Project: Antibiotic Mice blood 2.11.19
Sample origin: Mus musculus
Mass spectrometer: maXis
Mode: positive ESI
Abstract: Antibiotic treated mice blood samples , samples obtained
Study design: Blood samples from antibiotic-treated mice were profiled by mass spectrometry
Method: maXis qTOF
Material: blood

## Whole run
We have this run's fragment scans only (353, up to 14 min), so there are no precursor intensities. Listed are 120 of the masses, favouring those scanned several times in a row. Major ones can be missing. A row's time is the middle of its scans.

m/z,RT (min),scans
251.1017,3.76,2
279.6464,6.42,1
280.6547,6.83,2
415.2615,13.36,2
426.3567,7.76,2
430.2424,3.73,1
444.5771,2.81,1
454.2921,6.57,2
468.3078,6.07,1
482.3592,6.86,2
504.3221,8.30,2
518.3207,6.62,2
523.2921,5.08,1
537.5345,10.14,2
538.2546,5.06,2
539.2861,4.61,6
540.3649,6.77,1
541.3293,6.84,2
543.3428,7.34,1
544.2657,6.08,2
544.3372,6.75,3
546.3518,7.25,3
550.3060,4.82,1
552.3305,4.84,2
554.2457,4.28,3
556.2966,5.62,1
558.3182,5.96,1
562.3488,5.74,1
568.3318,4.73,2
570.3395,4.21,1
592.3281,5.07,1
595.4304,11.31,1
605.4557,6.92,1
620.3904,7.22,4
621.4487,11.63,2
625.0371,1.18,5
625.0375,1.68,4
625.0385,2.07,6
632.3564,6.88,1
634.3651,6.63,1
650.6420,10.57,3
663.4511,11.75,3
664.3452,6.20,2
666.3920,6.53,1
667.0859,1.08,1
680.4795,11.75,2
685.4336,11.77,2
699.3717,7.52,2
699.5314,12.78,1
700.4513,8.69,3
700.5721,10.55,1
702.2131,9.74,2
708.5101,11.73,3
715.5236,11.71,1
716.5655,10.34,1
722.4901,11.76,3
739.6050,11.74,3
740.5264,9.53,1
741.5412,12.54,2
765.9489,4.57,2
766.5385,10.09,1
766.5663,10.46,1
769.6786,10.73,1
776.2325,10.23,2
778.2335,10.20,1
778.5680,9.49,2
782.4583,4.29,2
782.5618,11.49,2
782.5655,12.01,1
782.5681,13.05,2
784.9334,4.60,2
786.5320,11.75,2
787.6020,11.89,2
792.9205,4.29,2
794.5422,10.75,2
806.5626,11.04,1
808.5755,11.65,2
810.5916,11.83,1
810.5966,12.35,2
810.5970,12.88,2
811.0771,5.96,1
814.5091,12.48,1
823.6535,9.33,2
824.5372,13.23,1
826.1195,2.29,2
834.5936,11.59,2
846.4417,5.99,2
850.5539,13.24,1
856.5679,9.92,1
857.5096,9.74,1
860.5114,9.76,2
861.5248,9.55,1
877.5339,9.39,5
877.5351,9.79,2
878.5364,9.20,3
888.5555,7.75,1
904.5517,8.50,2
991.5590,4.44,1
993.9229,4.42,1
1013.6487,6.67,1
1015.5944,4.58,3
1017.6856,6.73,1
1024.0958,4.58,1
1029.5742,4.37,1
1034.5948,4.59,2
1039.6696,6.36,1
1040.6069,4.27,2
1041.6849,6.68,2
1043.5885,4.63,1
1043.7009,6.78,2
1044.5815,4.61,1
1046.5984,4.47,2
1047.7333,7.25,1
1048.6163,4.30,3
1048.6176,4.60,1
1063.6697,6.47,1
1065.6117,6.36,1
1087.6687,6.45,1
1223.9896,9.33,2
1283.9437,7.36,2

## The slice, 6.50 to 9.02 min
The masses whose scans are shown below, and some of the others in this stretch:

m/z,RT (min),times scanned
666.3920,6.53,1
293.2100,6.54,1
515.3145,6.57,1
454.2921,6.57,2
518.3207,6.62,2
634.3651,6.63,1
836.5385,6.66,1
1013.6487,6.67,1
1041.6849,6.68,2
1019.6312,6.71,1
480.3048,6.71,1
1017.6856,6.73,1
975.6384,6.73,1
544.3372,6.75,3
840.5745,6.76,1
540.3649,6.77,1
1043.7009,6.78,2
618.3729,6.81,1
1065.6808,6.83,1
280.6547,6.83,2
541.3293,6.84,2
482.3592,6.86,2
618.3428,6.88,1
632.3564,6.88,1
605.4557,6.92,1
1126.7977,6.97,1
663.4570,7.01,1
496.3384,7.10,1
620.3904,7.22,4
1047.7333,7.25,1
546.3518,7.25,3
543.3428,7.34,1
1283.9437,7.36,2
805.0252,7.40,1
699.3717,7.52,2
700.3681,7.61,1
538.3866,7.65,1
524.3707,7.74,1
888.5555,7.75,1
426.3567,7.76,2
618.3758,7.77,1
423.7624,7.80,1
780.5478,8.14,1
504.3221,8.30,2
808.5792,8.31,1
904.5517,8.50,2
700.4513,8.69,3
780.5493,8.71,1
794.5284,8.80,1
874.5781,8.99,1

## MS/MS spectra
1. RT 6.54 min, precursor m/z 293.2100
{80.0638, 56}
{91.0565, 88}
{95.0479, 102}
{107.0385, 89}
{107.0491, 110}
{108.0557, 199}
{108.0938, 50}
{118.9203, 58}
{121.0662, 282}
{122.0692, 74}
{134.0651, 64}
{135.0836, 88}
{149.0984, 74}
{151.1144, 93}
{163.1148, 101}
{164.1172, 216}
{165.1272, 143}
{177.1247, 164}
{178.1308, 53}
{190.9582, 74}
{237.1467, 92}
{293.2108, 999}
Tentative composition C18H29O3+.

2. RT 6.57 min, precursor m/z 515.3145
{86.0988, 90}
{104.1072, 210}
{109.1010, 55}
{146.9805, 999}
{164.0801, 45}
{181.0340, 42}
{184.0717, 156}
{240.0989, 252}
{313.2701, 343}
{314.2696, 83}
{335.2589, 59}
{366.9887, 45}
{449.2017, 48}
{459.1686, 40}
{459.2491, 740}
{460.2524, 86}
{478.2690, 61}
Neutral losses: C4H8 to 459.2491. By mass alone: 109.1010 C8H13+, 104.1072 C5H14NO+. Often a marker: 104.1072 (choline); isomers are possible.

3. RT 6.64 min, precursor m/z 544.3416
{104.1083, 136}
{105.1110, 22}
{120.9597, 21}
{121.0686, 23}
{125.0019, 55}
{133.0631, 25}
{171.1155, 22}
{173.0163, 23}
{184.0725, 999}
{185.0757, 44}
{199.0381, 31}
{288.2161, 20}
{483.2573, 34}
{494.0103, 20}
Likely the lipid LPC 20:4 (C28H50NO7P, [M+H]+). (p = 0.88)

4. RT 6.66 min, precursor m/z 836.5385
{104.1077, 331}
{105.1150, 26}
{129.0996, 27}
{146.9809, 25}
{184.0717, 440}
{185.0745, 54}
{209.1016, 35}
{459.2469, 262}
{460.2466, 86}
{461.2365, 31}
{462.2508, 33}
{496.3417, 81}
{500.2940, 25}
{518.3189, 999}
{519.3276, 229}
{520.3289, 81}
Tentative composition C46H79NO10P+. A better scan would help confirm this. (p = 0.57)

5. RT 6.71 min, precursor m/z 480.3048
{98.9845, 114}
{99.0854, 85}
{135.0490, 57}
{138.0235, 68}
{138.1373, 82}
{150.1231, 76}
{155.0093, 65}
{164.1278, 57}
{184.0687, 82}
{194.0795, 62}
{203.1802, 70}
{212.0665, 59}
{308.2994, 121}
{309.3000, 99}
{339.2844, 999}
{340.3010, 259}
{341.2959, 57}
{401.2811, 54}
Tentative composition C23H47NO7P+.

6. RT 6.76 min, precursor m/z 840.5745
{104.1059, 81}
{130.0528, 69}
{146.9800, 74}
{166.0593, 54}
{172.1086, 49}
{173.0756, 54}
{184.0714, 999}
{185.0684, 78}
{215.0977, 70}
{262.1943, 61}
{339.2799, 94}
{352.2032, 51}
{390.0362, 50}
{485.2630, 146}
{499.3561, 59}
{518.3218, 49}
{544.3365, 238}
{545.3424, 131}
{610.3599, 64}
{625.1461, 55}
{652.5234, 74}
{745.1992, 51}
Tentatively CCCCCC=CCC1OC1CCCCCCCC(=O)OC(COC(=O)CCCCCCCCCCc1oc(CCC)c(C)c1C)COP(=O)(O)OCC[N+](C)(C)C or a related isomer (C46H82NO10P, [M+H]+). (p = 0.51). Likely class: Glycerophospholipids.
Possible structures for C46H83NO10P [M+H]+ (probability):
- CCCCCC1OC1CC=CCCCCCCCC(=O)OC(COC(=O)CCCCCCCCCCc1oc(CCC)c(C)c1C)COP(=O)(O)OCC[N+](C)(C)C 0.07
- CCCCCC=CCC1OC1CCCCCCCC(=O)OCC(COP(=O)(O)OCC[N+](C)(C)C)OC(=O)CCCCCCCCCCc1oc(CCC)c(C)c1C 0.07
- CCCCCC=CCC1OC1CCCCCCCC(=O)OC(COC(=O)CCCCCCCCCCc1oc(CCC)c(C)c1C)COP(=O)(O)OCC[N+](C)(C)C 0.07
- CCCCCC=CCC1OC1CCCCCCCC(=O)OCC(COP(=O)(O)OCC[N+](C)(C)C)OC(=O)CCCCCCCCc1oc(CCCCC)c(C)c1C 0.07
- CCCCCc1oc(CCCCCCCCC(=O)OC(COC(=O)CCCCCCCC=CCC2OC2CCCCC)COP(=O)(O)OCC[N+](C)(C)C)c(C)c1C 0.07
- not listed 0.65

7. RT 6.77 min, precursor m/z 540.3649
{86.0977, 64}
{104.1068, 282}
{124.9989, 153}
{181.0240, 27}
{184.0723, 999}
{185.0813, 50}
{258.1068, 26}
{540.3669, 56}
C26H55NO8P+; most likely C26H54NO8P as [M+H]+. No structure assigned. (p = 0.91) Likely class: Glycerophospholipids.

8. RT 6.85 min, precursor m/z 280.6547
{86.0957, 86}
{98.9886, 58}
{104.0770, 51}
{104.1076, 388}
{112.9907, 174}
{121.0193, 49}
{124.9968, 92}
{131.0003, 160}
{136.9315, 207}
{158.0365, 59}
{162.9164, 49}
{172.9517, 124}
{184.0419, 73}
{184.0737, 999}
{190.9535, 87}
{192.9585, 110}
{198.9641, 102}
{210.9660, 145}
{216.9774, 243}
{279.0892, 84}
Unassigned.

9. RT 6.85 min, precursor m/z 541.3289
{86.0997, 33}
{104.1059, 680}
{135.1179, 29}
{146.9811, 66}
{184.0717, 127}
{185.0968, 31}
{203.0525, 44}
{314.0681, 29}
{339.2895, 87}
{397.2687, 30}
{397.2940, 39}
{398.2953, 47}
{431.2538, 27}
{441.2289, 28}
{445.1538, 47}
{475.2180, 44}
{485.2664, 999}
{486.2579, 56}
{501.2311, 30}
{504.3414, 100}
Neutral losses: C4H8 to 485.2664. By mass alone: 104.1059 C5H14NO+. Often a marker: 104.1059 (choline); isomers are possible.

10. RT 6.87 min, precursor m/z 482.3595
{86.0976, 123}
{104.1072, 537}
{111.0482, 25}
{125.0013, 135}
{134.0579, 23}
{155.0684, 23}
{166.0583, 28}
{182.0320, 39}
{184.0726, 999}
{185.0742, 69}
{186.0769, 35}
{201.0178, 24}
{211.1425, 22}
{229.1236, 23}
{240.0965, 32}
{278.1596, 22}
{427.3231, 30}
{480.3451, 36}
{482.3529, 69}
Likely the lipid LPC O-16:0 (C24H52NO6P, [M+H]+). (p = 0.88)

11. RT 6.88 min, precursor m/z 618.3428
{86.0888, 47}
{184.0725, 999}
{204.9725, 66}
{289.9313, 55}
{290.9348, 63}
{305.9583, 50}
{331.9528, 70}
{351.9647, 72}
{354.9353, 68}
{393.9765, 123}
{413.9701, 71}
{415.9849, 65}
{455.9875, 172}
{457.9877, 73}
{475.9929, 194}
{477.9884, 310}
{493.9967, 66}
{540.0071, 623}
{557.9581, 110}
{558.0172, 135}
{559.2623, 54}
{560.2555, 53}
Likely the lipid PC 22:4;O2 (C30H52NO10P, [M+H]+). Some main peaks are unassigned, so the spectrum may be mixed.

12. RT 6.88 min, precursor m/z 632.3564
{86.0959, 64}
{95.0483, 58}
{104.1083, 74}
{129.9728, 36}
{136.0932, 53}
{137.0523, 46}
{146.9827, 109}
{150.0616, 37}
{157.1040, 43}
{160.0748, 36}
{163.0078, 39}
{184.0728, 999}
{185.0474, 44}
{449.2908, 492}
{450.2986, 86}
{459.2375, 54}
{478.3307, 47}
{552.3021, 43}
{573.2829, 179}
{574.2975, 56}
Tentative composition C31H55NO10P+.

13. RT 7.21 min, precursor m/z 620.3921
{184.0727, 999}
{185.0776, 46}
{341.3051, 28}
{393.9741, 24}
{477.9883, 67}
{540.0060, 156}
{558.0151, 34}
Tentative composition C31H59NO9P+.

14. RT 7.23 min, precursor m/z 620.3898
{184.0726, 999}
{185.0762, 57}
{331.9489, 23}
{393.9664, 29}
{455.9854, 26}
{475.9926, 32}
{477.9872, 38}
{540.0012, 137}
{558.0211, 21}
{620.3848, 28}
Tentative composition C31H59NO9P+.

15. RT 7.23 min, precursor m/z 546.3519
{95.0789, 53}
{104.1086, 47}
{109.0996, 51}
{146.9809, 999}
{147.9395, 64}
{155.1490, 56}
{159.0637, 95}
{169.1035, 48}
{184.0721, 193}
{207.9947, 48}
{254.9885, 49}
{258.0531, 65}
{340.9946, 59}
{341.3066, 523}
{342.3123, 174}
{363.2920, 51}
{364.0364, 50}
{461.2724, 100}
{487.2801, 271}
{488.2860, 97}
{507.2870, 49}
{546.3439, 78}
Likely the lipid LPC 18:0 (C26H54NO7P, [M+Na]+). (p = 0.75)

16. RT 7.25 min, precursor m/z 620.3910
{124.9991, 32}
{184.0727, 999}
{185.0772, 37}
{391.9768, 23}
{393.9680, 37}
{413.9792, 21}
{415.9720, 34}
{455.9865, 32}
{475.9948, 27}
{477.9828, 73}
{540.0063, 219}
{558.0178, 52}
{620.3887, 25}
Tentative composition C31H59NO9P+.

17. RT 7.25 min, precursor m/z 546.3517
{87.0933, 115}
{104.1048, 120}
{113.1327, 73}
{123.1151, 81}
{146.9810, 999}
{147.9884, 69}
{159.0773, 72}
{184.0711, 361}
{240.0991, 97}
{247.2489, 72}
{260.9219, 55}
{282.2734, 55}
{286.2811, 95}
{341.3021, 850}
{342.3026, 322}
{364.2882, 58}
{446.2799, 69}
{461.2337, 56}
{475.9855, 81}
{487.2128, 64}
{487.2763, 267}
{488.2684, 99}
Likely the lipid LPC 18:0 (C26H54NO7P, [M+Na]+). (p = 0.75)

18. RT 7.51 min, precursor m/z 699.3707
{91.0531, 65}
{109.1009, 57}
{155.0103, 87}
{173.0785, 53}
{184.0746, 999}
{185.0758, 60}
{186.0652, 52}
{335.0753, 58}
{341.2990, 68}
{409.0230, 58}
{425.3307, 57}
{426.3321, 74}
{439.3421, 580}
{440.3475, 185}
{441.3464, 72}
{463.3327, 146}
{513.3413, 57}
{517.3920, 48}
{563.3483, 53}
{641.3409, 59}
Formula candidates: C43H50F3N2O3+ 0.83. Top candidate: [M+H]+ of C43H49F3N2O3. By mass alone: 109.1009 C8H13+.

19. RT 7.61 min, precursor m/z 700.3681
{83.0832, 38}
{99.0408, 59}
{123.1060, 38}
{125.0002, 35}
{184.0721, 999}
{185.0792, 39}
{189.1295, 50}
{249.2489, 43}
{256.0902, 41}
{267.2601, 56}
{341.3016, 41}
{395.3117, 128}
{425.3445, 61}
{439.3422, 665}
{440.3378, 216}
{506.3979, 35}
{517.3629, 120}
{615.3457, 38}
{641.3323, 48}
Formula candidates: C36H55NNaO11+ 0.11.

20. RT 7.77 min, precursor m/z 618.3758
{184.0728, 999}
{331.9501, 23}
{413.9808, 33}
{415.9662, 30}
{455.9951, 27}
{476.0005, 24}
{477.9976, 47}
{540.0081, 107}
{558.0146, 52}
Tentative composition C31H57NO9P+. (p = 0.76)

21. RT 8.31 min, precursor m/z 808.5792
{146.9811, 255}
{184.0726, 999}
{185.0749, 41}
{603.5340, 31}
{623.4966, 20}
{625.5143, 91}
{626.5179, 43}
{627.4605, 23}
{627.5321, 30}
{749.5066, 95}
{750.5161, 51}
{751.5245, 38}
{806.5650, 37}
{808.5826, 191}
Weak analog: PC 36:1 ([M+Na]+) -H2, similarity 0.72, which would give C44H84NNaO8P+.

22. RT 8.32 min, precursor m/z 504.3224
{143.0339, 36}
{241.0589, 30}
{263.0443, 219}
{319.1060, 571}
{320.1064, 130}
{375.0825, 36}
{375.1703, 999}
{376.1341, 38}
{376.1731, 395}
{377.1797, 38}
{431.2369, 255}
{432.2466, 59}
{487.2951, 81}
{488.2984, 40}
Tentatively CC(C)(C)c1cc2c(c(C(C)(C)C)c1)OP(=O)(O)Oc1c(cc(C(C)(C)C)cc1C(C)(C)C)C2 (C29H43O4P, [M+NH4]+). (p = 0.60).
Possible structures for C29H43O4P [M+NH4]+ (probability):
- CC(C)(C)c1cc2c(c(C(C)(C)C)c1)OP(=O)(O)Oc1c(cc(C(C)(C)C)cc1C(C)(C)C)C2 0.60
- not listed 0.40

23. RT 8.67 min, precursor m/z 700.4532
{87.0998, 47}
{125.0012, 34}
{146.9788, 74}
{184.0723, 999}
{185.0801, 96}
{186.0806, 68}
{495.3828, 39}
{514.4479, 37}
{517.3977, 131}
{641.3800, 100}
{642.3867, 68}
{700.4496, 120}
The ion is C35H68NNaO9P+. (p = 0.96) Likely class: Glycerophospholipids. A better scan would help confirm this.

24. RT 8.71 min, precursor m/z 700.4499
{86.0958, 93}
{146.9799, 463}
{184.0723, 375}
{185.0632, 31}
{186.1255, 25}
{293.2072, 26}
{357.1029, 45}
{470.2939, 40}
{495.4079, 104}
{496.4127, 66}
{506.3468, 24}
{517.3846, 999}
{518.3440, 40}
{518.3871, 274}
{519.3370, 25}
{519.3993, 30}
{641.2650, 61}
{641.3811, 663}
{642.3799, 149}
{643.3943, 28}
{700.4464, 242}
C35H68NNaO9P+; most likely C35H68NO9P as [M+Na]+. No structure assigned. (p = 0.97) Likely class: Glycerophospholipids.

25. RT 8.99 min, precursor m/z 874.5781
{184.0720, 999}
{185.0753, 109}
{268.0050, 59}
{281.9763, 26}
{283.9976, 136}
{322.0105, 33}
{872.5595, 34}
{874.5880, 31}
Tentative composition C46H85NO12P+. (p = 0.72)

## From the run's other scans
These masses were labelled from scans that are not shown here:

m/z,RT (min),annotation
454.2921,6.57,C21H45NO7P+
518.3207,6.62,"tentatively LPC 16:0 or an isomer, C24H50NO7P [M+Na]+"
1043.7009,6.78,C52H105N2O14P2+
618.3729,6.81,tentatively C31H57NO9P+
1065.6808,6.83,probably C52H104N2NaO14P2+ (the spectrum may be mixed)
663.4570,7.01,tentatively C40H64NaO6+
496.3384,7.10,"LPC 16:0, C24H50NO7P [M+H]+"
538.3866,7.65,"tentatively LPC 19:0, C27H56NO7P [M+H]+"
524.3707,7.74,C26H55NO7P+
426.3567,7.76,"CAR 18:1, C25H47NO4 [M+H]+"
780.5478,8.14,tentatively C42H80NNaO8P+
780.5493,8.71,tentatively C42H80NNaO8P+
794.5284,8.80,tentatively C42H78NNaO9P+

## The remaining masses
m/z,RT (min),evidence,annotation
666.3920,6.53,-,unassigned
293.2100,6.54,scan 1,tentatively C18H29O3+
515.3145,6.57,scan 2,unassigned
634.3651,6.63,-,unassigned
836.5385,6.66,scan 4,tentatively C46H79NO10P+
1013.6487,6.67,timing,probably [2M+Na]+ of the molecule that gives 518.3207 (tentatively LPC 16:0 or an isomer)
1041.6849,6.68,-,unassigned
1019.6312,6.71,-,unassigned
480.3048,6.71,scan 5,tentatively C23H47NO7P+
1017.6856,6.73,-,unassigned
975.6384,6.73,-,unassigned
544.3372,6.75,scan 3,"likely LPC 20:4, C28H50NO7P [M+H]+"
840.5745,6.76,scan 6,"tentatively CCCCCC=CCC1OC1CCCCCCCC(=O)OC(COC(=O)CCCCCCCCCCc1oc(CCC)c(C)c1C)COP(=O)(O)OCC[N+](C)(C)C or an isomer, C46H82NO10P [M+H]+"
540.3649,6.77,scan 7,probably C26H54NO8P [M+H]+
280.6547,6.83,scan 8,unassigned
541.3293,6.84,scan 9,unassigned
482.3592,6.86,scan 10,"likely LPC O-16:0, C24H52NO6P [M+H]+"
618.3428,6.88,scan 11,"likely PC 22:4;O2, C30H52NO10P [M+H]+ (the spectrum may be mixed)"
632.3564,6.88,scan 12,tentatively C31H55NO10P+
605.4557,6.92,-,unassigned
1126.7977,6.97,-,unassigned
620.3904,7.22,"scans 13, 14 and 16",tentatively C31H59NO9P+
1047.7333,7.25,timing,probably [2M+H]+ of the molecule that gives 546.3518 (likely LPC 18:0)
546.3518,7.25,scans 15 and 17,"likely LPC 18:0, C26H54NO7P [M+Na]+"
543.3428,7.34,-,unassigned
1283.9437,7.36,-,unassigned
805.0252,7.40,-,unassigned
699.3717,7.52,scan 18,unassigned
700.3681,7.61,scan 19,unassigned
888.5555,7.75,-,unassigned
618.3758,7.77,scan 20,tentatively C31H57NO9P+
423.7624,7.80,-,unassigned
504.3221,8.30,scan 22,"tentatively CC(C)(C)c1cc2c(c(C(C)(C)C)c1)OP(=O)(O)Oc1c(cc(C(C)(C)C)cc1C(C)(C)C)C2, C29H43O4P [M+NH4]+, usually a lab contaminant"
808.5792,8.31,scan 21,unassigned
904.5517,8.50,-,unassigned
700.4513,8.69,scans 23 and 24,probably C35H68NO9P [M+Na]+
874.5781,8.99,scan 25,tentatively C46H85NO12P+

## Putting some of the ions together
- At 6.62 min, 2 masses probably come from one molecule, tentatively LPC 16:0 or an isomer (C24H50NO7P): 518.3207 [M+Na]+ and 1013.6487 [2M+Na]+.
- At 7.25 min, 2 masses probably come from one molecule, likely LPC 18:0 (C26H54NO7P): 546.3518 [M+Na]+ and 1047.7333 [2M+H]+.